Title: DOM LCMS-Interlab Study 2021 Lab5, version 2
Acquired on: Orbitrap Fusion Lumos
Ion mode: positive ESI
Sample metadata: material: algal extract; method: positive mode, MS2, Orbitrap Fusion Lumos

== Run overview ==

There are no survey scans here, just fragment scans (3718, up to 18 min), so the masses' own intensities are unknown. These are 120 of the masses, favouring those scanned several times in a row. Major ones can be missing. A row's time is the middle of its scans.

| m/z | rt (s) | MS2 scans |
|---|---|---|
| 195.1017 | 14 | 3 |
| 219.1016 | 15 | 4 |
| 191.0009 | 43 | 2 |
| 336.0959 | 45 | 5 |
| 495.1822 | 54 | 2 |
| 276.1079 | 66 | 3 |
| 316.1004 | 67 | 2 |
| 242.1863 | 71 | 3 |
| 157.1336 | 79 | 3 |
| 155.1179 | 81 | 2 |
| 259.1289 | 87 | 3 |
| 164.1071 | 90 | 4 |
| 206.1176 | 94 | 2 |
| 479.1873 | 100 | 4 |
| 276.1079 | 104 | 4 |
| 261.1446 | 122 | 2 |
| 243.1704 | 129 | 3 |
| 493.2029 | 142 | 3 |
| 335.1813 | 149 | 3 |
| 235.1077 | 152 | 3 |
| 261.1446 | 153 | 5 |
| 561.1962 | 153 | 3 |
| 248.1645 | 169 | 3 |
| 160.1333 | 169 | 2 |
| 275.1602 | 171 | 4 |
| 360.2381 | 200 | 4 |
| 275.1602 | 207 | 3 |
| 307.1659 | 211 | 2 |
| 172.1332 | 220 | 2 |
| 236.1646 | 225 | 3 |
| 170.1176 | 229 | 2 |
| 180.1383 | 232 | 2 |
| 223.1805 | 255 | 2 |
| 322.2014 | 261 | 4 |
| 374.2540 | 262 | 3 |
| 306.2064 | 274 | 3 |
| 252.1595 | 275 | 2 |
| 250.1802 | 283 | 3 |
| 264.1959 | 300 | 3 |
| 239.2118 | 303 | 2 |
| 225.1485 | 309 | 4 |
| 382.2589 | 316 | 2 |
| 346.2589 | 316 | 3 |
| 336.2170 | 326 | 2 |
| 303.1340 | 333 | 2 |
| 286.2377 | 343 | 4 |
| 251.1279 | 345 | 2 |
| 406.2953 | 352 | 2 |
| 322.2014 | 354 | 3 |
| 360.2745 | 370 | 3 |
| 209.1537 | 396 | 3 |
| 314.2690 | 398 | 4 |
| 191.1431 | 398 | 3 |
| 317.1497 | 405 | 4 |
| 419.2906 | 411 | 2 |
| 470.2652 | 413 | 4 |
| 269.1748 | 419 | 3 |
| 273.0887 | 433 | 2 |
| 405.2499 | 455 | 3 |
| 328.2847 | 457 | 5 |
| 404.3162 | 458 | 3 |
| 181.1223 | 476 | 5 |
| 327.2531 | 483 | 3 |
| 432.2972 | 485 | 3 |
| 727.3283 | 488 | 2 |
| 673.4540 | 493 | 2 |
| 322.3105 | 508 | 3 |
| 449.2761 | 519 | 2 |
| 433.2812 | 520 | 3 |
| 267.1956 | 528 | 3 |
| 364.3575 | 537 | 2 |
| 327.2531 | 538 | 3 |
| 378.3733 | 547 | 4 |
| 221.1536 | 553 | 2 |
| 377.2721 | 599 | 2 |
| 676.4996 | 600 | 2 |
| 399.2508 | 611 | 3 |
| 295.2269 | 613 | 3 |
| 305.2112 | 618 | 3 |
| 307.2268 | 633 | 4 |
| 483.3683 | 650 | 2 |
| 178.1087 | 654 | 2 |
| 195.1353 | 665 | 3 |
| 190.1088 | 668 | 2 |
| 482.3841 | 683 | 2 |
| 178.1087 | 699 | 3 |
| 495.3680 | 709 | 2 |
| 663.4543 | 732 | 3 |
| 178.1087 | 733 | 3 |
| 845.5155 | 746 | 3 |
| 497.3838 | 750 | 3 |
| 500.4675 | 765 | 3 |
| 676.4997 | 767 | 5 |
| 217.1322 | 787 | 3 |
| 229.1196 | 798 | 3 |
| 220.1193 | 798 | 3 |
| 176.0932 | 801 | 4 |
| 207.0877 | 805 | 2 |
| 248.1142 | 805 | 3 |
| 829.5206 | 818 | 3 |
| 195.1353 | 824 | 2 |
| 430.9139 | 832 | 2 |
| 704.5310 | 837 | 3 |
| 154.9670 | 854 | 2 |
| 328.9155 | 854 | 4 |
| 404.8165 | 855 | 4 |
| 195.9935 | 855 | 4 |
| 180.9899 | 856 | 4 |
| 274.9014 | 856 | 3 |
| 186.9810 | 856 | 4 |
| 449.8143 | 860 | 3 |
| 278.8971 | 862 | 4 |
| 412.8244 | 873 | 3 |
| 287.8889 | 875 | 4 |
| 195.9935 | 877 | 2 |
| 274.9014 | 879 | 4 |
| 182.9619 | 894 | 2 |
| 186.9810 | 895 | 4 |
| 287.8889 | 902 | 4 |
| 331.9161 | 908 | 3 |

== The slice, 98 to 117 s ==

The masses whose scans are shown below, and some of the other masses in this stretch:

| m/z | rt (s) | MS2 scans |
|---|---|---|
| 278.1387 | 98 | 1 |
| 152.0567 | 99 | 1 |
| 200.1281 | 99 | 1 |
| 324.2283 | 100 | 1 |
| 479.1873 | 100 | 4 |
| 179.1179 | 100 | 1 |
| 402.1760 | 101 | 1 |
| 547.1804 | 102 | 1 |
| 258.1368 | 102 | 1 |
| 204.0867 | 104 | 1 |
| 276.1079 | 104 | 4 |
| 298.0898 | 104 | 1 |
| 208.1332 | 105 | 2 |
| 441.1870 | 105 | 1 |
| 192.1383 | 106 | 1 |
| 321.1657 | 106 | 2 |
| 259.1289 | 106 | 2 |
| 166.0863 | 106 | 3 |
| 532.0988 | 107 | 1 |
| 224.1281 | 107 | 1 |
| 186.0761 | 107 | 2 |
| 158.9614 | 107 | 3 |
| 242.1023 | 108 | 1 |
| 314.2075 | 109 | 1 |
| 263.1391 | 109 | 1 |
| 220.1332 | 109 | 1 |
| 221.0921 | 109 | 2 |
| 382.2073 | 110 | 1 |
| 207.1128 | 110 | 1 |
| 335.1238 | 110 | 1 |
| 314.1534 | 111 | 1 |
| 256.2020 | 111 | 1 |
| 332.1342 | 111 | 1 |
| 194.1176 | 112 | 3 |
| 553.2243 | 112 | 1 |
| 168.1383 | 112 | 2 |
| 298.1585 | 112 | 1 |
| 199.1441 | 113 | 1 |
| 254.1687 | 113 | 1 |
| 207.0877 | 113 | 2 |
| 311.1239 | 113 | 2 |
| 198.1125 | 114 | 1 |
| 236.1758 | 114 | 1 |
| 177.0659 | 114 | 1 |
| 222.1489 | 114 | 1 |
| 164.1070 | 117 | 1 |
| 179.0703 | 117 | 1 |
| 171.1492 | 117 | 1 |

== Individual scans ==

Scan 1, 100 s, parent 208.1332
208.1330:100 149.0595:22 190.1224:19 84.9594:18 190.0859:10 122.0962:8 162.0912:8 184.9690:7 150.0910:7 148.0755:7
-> Best ion formula, uncertain: C12H18NO2+.
Assigned peaks: 122.0962 C8H12N+ loss of C4H6O2; 148.0755 C9H10NO+ loss of C3H8O; 149.0595 C9H9O2+ loss of C3H9N; 150.0910 C9H12NO+ loss of C3H6O; 162.0912 C10H12NO+ loss of C2H6O; 190.1224 C12H16NO+ loss of H2O; 208.1330 C12H18NO2+ (precursor)

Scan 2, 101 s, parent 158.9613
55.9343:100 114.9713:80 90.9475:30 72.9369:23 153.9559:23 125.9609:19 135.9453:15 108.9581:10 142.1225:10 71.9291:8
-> Reads as salt cluster ion.

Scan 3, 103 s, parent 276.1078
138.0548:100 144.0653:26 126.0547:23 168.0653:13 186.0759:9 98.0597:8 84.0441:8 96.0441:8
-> Ion formula C11H18NO7+; adduct and structure open.
Assigned peaks: 84.0441 C4H6NO+ loss of C7H12O6; 96.0441 C5H6NO+ loss of C6H12O6; 98.0597 C5H8NO+ loss of C6H10O6; 126.0547 C6H8NO2+ loss of C5H10O5; 138.0548 C7H8NO2+ loss of C4H10O5; 144.0653 C6H10NO3+ loss of C5H8O4; 168.0653 C8H10NO3+ loss of C3H8O4; 186.0759 C8H12NO4+ loss of C3H6O3

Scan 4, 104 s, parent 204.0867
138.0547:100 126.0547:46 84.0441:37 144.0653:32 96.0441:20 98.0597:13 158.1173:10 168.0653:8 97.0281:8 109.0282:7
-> Ion formula C8H14NO5+; adduct and structure open. Likely class: Organooxygen compounds. Possibly formed in the source.
Assigned peaks: 84.0441 C4H6NO+ loss of C4H8O4; 96.0441 C5H6NO+ loss of C3H8O4; 97.0281 C5H5O2+ loss of C3H9NO3; 98.0597 C5H8NO+ loss of C3H6O4; 109.0282 C6H5O2+; 126.0547 C6H8NO2+ loss of C2H6O3; 138.0547 C7H8NO2+; 144.0653 C6H10NO3+ loss of C2H4O2; 168.0653 C8H10NO3+ loss of 2 H2O

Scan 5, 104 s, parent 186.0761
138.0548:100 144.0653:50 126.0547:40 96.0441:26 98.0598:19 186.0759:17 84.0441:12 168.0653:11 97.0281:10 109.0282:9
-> Ion formula C8H12NO4+; adduct and structure open.
Assigned peaks: 84.0441 C4H6NO+ loss of C4H6O3; 96.0441 C5H6NO+ loss of C3H6O3; 97.0281 C5H5O2+ loss of C3H7NO2; 98.0598 C5H8NO+ loss of C3H4O3; 109.0282 C6H5O2+ loss of C2H7NO2; 126.0547 C6H8NO2+ loss of C2H4O2; 138.0548 C7H8NO2+ loss of CH4O2; 144.0653 C6H10NO3+ loss of C2H2O; 168.0653 C8H10NO3+ loss of H2O; 186.0759 C8H12NO4+ (precursor)

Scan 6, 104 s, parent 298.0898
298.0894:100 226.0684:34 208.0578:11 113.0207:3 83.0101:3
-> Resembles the [M+Na]+ spectrum of N-Acetylmuramic Acid (CC(O)=NC1C(O)OC(CO)C(O)C1OC(C)C(=O)O, m/z 316.1003); the precursor differs by -H2O. Ion formula C11H17NNaO7+. Treat the relationship as a lead only.
Assigned peaks: 83.0101 C2H4NaO2+; 113.0207 C3H6NaO3+ loss of C8H11NO4; 208.0578 C8H11NNaO4+ loss of C3H6O3; 226.0684 C8H13NNaO5+ loss of C3H4O2; 298.0894 C11H17NNaO7+ (precursor)

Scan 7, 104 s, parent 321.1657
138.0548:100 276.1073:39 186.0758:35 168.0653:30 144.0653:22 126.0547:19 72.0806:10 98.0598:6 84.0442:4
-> Ion formula C13H25N2O7+; adduct and structure open. Likely class: Organooxygen compounds.
Assigned peaks: 72.0806 C4H10N+; 84.0442 C4H6NO+; 98.0598 C5H8NO+; 126.0547 C6H8NO2+ loss of C7H17NO5; 138.0548 C7H8NO2+; 144.0653 C6H10NO3+ loss of C7H15NO4; 168.0653 C8H10NO3+; 186.0758 C8H12NO4+ loss of C5H13NO3; 276.1073 C11H18NO7+ loss of C2H7N

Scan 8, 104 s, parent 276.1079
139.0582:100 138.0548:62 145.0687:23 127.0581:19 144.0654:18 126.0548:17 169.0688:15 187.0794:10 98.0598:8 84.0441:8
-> Ion formula C11H18NO7+; adduct and structure open. Much of the strong signal is not assigned to this ion.

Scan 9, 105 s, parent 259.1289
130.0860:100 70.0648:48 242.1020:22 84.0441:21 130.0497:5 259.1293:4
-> Ion C11H19N2O5+, likely [M+H]+ of C11H18N2O5; structure open. Likely class: Carboxylic acids and derivatives.
Chance of each structure for C11H18N2O5 [M+H]+: COC(=O)C1CCCN1C(=O)CCC(N)C(=O)O (in silico) 0.14; other 0.86
Assigned peaks: 70.0648 C4H8N+ loss of C7H11NO5; 84.0441 C4H6NO+ loss of C7H13NO4; 130.0497 C5H8NO3+ loss of C6H11NO2; 130.0860 C6H12NO2+ loss of C5H7NO3; 242.1020 C11H16NO5+ loss of NH3; 259.1293 C11H19N2O5+ (precursor)

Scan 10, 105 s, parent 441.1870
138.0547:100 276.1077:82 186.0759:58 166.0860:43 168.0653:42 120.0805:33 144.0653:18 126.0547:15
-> Ion C20H29N2O9+, likely [M+H]+ of C20H28N2O9; structure open.
Assigned peaks: 120.0805 C8H10N+; 126.0547 C6H8NO2+; 138.0547 C7H8NO2+; 144.0653 C6H10NO3+; 166.0860 C9H12NO2+; 168.0653 C8H10NO3+; 186.0759 C8H12NO4+; 276.1077 C11H18NO7+ loss of C9H11NO2

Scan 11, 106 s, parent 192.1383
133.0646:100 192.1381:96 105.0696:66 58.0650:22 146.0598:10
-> Likely (4-acetylphenyl)methyl-trimethylazanium, CC(=O)c1ccc(C[N+](C)(C)C)cc1 (C12H18NO, [M]+).
Chance of each structure for C12H18NO [M]+: (4-acetylphenyl)methyl-trimethylazanium, CC(=O)c1ccc(C[N+](C)(C)C)cc1 0.74; other 0.26
Assigned peaks: 58.0650 C3H8N+ dimethyliminium; 105.0696 C8H9+ loss of C4H9NO; 133.0646 C9H9O+ (piece *Cc1ccc(C(C)=O)cc1); 192.1381 C12H18NO+ (precursor)

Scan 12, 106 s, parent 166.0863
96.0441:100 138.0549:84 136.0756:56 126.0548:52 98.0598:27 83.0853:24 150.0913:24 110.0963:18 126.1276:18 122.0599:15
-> Ion formula C9H12NO2+; adduct and structure open.
Assigned peaks: 83.0853 C6H11+ loss of C3HNO2; 96.0441 C5H6NO+ loss of C4H6O; 98.0598 C5H8NO+ loss of C4H4O; 110.0963 C7H12N+ loss of C2O2; 122.0599 C7H8NO+ loss of C2H4O; 126.0548 C6H8NO2+ loss of C3H4; 136.0756 C8H10NO+ loss of CH2O; 138.0549 C7H8NO2+ loss of C2H4

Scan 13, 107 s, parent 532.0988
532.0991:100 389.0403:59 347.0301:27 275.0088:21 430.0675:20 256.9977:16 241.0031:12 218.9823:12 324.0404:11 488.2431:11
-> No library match. Formula: undetermined.

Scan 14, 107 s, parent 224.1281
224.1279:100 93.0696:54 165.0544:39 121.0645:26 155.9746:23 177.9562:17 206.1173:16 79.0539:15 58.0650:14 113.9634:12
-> Ion formula C12H18NO3+; adduct and structure open.
Assigned peaks: 58.0650 C3H8N+ loss of C9H10O3; 79.0539 C6H7+ loss of C6H11NO3; 93.0696 C7H9+ loss of C5H9NO3; 121.0645 C8H9O+ loss of C4H9NO2; 165.0544 C9H9O3+ loss of C3H9N; 206.1173 C12H16NO2+ loss of H2O; 224.1279 C12H18NO3+ (precursor)

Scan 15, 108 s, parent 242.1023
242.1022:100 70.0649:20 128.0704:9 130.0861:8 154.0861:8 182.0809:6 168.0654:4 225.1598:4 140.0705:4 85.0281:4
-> Elutes with scan 9, and the two masses fit one molecule, C11H18N2O5, as [M+H]+ there and [M+H-NH3]+ here. The ion is then C11H16NO5+.
Assigned peaks: 70.0649 C4H8N+ loss of C7H8O5; 85.0281 C4H5O2+ loss of C7H11NO3; 128.0704 C6H10NO2+ loss of C5H6O3; 130.0861 C6H12NO2+ loss of C5H4O3; 140.0705 C7H10NO2+ loss of C4H6O3; 154.0861 C8H12NO2+ loss of C3H4O3; 168.0654 C8H10NO3+ loss of C3H6O2; 182.0809 C9H12NO3+ loss of C2H4O2; 242.1022 C11H16NO5+ (precursor)

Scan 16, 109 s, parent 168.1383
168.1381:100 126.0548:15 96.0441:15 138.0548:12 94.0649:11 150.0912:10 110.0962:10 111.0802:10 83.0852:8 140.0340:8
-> Ion C10H18NO+, likely [M+H]+ of C10H17NO; structure open.
Assigned peaks: 83.0852 C6H11+ loss of C4H7NO; 94.0649 C6H8N+ loss of C4H10O; 96.0441 C5H6NO+ loss of C5H12; 110.0962 C7H12N+ loss of C3H6O; 111.0802 C7H11O+ loss of C3H7N; 168.1381 C10H18NO+ (precursor)

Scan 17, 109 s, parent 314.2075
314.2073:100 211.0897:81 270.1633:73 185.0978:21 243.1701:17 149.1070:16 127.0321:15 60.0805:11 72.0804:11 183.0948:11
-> Best ion formula, uncertain: C15H28N3O4+. This spectrum alone may not be enough to confirm it.

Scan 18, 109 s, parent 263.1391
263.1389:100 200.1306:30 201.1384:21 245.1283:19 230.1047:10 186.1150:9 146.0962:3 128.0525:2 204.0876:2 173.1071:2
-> Ion formula C14H19N2O3+; adduct and structure open.
Assigned peaks: 146.0962 C10H12N+ loss of C4H7NO3; 173.1071 C11H13N2+ loss of C3H6O3; 186.1150 C12H14N2+•; 200.1306 C13H16N2+•; 201.1384 C13H17N2+ loss of CH2O3; 230.1047 C13H14N2O2+•; 245.1283 C14H17N2O2+ loss of H2O; 263.1389 C14H19N2O3+ (precursor)

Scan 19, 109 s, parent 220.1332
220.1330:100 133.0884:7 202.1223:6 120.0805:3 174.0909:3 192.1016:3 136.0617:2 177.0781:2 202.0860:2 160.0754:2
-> Likely alminoprofen, C=C(C)CNc1ccc(C(C)C(=O)O)cc1 (C13H17NO2, [M+H]+).
Chance of each structure for C13H17NO2 [M+H]+: alminoprofen, C=C(C)CNc1ccc(C(C)C(=O)O)cc1 0.77; Dihydrosecurinine, O=C1CC2=CCC3CC2(O1)C1CCCCN31 0.14; other 0.09
Assigned peaks: 120.0805 C8H10N+ loss of C5H8O2; 160.0754 C10H10NO+ loss of C3H8O; 174.0909 C11H12NO+ loss of C2H6O; 177.0781 C10H11NO2+•; 192.1016 C11H14NO2+ loss of C2H4; 202.1223 C13H16NO+ loss of H2O; 220.1330 C13H18NO2+ (precursor)

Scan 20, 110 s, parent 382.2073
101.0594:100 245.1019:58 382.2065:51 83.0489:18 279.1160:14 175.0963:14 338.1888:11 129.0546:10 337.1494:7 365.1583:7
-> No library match. Formula candidates: C16H32NO9+, score 0.46. Fragments with one fitting formula: 129.0546 C6H9O3+, 101.0594 C5H9O2+, 83.0489 C5H7O+.

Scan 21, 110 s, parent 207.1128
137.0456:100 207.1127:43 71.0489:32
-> Best ion formula, uncertain: C11H15N2O2+.

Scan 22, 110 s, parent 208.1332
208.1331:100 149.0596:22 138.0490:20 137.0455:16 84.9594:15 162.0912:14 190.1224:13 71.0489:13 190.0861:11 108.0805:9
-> Ion formula C12H18NO2+; adduct and structure open.
Assigned peaks: 71.0489 C4H7O+ loss of C8H11NO; 108.0805 C7H10N+ loss of C5H8O2; 149.0596 C9H9O2+ loss of C3H9N; 162.0912 C10H12NO+ loss of C2H6O; 190.1224 C12H16NO+ loss of H2O; 208.1331 C12H18NO2+ (precursor)

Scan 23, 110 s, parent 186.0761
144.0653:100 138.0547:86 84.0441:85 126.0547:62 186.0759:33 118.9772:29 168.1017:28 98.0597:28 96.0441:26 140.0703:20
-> Ion formula C8H12NO4+; adduct and structure open.
Assigned peaks: 84.0441 C4H6NO+ loss of C4H6O3; 96.0441 C5H6NO+ loss of C3H6O3; 98.0597 C5H8NO+ loss of C3H4O3; 126.0547 C6H8NO2+ loss of C2H4O2; 138.0547 C7H8NO2+ loss of CH4O2; 140.0703 C7H10NO2+ loss of CH2O2; 144.0653 C6H10NO3+ loss of C2H2O; 186.0759 C8H12NO4+ (precursor)

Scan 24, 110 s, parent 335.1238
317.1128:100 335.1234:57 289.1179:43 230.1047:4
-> Ion C16H19N2O6+, likely [M+H]+ of C16H18N2O6; structure open.
Assigned peaks: 289.1179 C15H17N2O4+ loss of CH2O2; 317.1128 C16H17N2O5+ loss of H2O; 335.1234 C16H19N2O6+ (precursor)

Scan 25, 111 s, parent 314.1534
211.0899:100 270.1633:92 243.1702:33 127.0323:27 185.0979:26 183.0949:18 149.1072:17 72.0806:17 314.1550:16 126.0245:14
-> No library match. Formula candidates: C14H24N3O3S+, score 0.70. The first would be C14H23N3O3S as [M+H]+. Assuming C14H24N3O3S+: peaks explained: 270.1633 C13H24N3OS+, 243.1702 C12H23N2O3+, 211.0899 C10H15N2OS+, 183.0949 C9H15N2S+, 149.1072 C9H13N2+, 127.0323 C5H7N2S+, 72.0806 C4H10N+. Neutral losses: CO2 to 270.1633.

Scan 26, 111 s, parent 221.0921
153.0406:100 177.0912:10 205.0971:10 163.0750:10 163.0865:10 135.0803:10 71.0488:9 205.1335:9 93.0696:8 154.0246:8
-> Ion formula C11H13N2O3+; adduct and structure open. A better scan would help confirm this.

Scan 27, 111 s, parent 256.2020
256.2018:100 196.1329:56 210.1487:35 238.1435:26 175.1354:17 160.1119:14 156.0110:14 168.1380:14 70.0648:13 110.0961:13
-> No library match. Formula: undetermined. Fragments with one fitting formula: 168.1380 C10H18NO+, 110.0961 C7H12N+, 70.0648 C4H8N+.

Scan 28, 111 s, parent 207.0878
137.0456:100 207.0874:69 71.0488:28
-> Ion C9H11N4O2+, likely [M+H]+ of C9H10N4O2; structure open.
Chance of each structure for C9H10N4O2 [M+H]+: CC(=O)CCn1cnc2c(=O)[nH]cnc21 (in silico) 0.13; CC(=O)CCn1cnc2nc[nH]c(=O)c21 (in silico) 0.07; 9-(oxolan-2-yl)-1H-purin-6-one, O=c1[nH]cnc2c1ncn2C1CCCO1 0.04; other 0.76
Assigned peaks: 71.0488 C4H7O+ loss of C5H4N4O; 137.0456 C5H5N4O+ loss of C4H6O; 207.0874 C9H11N4O2+ (precursor)

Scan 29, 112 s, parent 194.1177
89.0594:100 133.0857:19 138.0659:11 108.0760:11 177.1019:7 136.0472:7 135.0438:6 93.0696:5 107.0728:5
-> Ion formula C11H16NO2+; adduct and structure open.
Assigned peaks: 93.0696 C7H9+ loss of C4H7NO2; 135.0438 C8H7O2+ loss of C3H9N

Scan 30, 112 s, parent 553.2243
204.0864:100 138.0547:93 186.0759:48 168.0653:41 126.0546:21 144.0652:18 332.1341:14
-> Tentatively beta-GalpNAc-(1->4)-[alpha-Fucp-(1->3)]-GlcpNAc, CC(=O)NC1C(OC2C(CO)OC(O)C(NC(C)=O)C2OC2OC(C)C(O)C(O)C2O)OC(CO)C(O)C1O or a related isomer (C22H38N2O15, [M+H-H2O]+). Likely class: Organooxygen compounds.
Assigned peaks: 126.0546 C6H8NO2+; 138.0547 C7H8NO2+; 144.0652 C6H10NO3+; 168.0653 C8H10NO3+; 186.0759 C8H12NO4+; 204.0864 C8H14NO5+; 332.1341 C14H22NO8+

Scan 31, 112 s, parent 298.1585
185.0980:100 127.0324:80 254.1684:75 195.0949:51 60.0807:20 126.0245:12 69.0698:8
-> Best ion formula, uncertain: C14H24N3O2S+. Likely class: Carboxylic acids and derivatives.
Assigned peaks: 60.0807 C3H10N+; 69.0698 C5H9+; 126.0245 C5H6N2S+•; 127.0324 C5H7N2S+ loss of C9H17NO2; 195.0949 C10H15N2S+ loss of C4H9NO2; 254.1684 C13H24N3S+ loss of CO2

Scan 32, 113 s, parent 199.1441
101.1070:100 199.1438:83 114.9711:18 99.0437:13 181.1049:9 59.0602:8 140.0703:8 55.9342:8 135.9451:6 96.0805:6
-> Best ion formula, uncertain: C10H19N2O2+.
Assigned peaks: 59.0602 C2H7N2+ loss of C8H12O2; 96.0805 C6H10N+ loss of C4H9NO2; 99.0437 C5H7O2+ loss of C5H12N2; 101.1070 C5H13N2+ loss of C5H6O2; 140.0703 C7H10NO2+ loss of C3H9N; 199.1438 C10H19N2O2+ (precursor)

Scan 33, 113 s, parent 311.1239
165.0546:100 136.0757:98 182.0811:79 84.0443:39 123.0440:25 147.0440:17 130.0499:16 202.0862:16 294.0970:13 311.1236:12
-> Neutral formula C14H18N2O6 ([M+H]+); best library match Glutamyltyrosine, SMILES NC(CCC(O)=NC(Cc1ccc(O)cc1)C(=O)O)C(=O)O. A positional isomer or stereoisomer could give the same spectrum.
Assigned peaks: 84.0443 C4H6NO+; 123.0440 C7H7O2+ loss of C7H12N2O4; 130.0499 C5H8NO3+ loss of C9H11NO3; 136.0757 C8H10NO+ tyrosine immonium; 147.0440 C9H7O2+ loss of C5H12N2O4; 165.0546 C9H9O3+ (piece *C(Cc1ccc(O)cc1)C(=O)O); 182.0811 C9H12NO3+ loss of C5H7NO3; 202.0862 C12H12NO2+ loss of C2H7NO4; 294.0970 C14H16NO6+ loss of NH3; 311.1236 C14H19N2O6+ (precursor)

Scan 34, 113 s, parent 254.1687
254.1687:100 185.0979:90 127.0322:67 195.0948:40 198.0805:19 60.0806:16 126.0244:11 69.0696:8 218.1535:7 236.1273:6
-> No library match. Formula candidates: C13H24N3S+, score 0.62. The first would be C13H23N3S as [M+H]+. Assuming C13H24N3S+: assigned ions: 195.0948 C10H15N2S+, 127.0322 C5H7N2S+, 69.0696 C5H9+, 60.0806 C3H10N+. Neutral losses: C3H9N to 195.0948.

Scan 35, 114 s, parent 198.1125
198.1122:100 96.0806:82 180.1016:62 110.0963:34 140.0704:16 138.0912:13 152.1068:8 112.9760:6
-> Ion formula C10H16NO3+; adduct and structure open.
Assigned peaks: 96.0806 C6H10N+ loss of C4H6O3; 110.0963 C7H12N+ loss of C3H4O3; 138.0912 C8H12NO+ loss of C2H4O2; 140.0704 C7H10NO2+ loss of C3H6O; 152.1068 C9H14NO+ loss of CH2O2; 180.1016 C10H14NO2+ loss of H2O; 198.1122 C10H16NO3+ (precursor)

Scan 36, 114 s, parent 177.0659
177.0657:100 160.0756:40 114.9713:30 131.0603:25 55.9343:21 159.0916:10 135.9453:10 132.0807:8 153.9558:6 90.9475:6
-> Best ion formula, uncertain: C9H9N2O2+. This spectrum alone may not be enough to confirm it.

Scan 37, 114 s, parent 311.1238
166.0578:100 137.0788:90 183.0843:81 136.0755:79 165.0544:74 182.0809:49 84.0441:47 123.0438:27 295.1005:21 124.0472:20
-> [M+H]+ of C14H18N2O6; probably Glutamyltyrosine, NC(CCC(=O)NC(Cc1ccc(O)cc1)C(=O)O)C(=O)O or a near isomer.
Chance of each structure for C14H18N2O6 [M+H]+: Glutamyltyrosine, NC(CCC(=O)NC(Cc1ccc(O)cc1)C(=O)O)C(=O)O 0.30; other 0.70
Assigned peaks: 84.0441 C4H6NO+; 123.0438 C7H7O2+ loss of C7H12N2O4; 136.0755 C8H10NO+ loss of C6H9NO5; 165.0544 C9H9O3+ loss of C5H10N2O3; 182.0809 C9H12NO3+ loss of C5H7NO3

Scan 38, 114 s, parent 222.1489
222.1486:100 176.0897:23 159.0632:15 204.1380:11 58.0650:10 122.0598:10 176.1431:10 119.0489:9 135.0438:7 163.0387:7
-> Best ion formula, uncertain: C13H20NO2+.
Assigned peaks: 58.0650 C3H8N+ loss of C10H12O2; 119.0489 C8H7O+ loss of C5H13NO; 122.0598 C7H8NO+ loss of C6H12O; 135.0438 C8H7O2+ loss of C5H13N; 176.1431 C12H18N+ loss of CH2O2; 204.1380 C13H18NO+ loss of H2O; 222.1486 C13H20NO2+ (precursor)

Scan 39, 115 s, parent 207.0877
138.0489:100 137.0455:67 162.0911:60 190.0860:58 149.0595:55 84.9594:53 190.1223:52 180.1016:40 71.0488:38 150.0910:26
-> Ion formula C9H11N4O2+; adduct and structure open. A better scan would help confirm this.

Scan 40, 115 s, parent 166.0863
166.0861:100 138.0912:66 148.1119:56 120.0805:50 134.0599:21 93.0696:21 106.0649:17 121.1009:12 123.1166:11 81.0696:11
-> Ion formula C9H12NO2+; adduct and structure open.
Assigned peaks: 81.0696 C6H9+ loss of C3H3NO2; 93.0696 C7H9+ loss of C2H3NO2; 106.0649 C7H8N+ loss of C2H4O2; 120.0805 C8H10N+ loss of CH2O2; 134.0599 C8H8NO+ loss of CH4O; 138.0912 C8H12NO+ loss of CO; 166.0861 C9H12NO2+ (precursor)

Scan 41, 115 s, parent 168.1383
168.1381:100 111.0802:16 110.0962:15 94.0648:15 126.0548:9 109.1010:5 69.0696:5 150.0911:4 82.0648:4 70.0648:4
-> Ion formula C10H18NO+; adduct and structure open.
Assigned peaks: 69.0696 C5H9+ loss of C5H9NO; 70.0648 C4H8N+ loss of C6H10O; 82.0648 C5H8N+ loss of C5H10O; 94.0648 C6H8N+ loss of C4H10O; 109.1010 C8H13+ loss of C2H5NO; 110.0962 C7H12N+ loss of C3H6O; 111.0802 C7H11O+ loss of C3H7N; 168.1381 C10H18NO+ (precursor)

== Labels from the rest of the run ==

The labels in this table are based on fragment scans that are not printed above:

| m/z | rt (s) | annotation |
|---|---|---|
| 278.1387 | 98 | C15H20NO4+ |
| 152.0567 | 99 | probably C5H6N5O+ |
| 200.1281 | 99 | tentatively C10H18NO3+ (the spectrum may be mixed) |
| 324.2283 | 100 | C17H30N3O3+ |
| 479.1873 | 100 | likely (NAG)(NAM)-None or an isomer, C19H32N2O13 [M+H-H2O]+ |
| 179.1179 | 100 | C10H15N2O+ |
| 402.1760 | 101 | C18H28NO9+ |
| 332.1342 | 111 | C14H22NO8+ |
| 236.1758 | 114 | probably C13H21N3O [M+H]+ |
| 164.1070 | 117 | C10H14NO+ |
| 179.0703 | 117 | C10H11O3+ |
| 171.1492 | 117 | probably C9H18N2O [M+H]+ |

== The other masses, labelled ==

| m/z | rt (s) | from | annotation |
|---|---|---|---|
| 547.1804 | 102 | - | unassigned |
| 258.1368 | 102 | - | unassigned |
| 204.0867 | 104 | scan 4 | C8H14NO5+ |
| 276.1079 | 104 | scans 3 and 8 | C11H18NO7+ |
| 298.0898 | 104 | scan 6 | C11H17NNaO7+ |
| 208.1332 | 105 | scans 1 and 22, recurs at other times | tentatively C12H18NO2+ (perhaps background, or a peak's tail) |
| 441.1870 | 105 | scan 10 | probably C20H28N2O9 [M+H]+ |
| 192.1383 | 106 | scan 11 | likely (4-acetylphenyl)methyl-trimethylazanium, C12H18NO [M]+ |
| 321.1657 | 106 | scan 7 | C13H25N2O7+ |
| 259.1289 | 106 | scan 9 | probably C11H18N2O5 [M+H]+ |
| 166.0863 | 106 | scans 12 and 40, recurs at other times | C9H12NO2+ (perhaps background, or a peak's tail) |
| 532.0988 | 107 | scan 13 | unassigned |
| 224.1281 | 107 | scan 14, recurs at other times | C12H18NO3+ (perhaps background, or a peak's tail) |
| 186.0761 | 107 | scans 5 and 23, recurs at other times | C8H12NO4+ (perhaps background, or a peak's tail) |
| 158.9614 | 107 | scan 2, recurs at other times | probably a salt cluster ion (perhaps background, or a peak's tail) |
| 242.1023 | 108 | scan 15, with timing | probably [M+H-NH3]+ of the molecule that gives 259.1289 (C11H18N2O5) |
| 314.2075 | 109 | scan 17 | tentatively C15H28N3O4+ |
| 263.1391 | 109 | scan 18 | C14H19N2O3+ |
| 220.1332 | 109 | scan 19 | likely alminoprofen, C13H17NO2 [M+H]+ |
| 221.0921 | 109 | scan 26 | probably C11H13N2O3+ |
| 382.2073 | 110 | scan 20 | unassigned |
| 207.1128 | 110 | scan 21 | tentatively C11H15N2O2+ |
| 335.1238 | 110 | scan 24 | probably C16H18N2O6 [M+H]+ |
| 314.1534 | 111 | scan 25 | unassigned |
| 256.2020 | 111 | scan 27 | unassigned |
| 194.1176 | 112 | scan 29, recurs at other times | C11H16NO2+ (perhaps background, or a peak's tail) |
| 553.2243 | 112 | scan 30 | tentatively beta-GalpNAc-(1->4)-[alpha-Fucp-(1->3)]-GlcpNAc or an isomer, C22H38N2O15 [M+H-H2O]+ |
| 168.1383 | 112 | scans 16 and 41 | probably C10H17NO [M+H]+ |
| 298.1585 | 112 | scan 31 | tentatively C14H24N3O2S+ |
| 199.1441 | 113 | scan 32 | tentatively C10H19N2O2+ |
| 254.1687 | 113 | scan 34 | unassigned |
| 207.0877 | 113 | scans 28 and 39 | probably C9H10N4O2 [M+H]+ |
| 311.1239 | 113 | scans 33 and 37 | putatively Glutamyltyrosine, C14H18N2O6 [M+H]+ |
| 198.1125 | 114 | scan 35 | C10H16NO3+ |
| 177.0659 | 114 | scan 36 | tentatively C9H9N2O2+ |
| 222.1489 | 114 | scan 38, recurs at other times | tentatively C13H20NO2+ (perhaps background, or a peak's tail) |

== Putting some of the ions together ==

- At 106 s, 2 masses probably come from one molecule, C11H18N2O5: 259.1289 [M+H]+ and 242.1023 [M+H-NH3]+.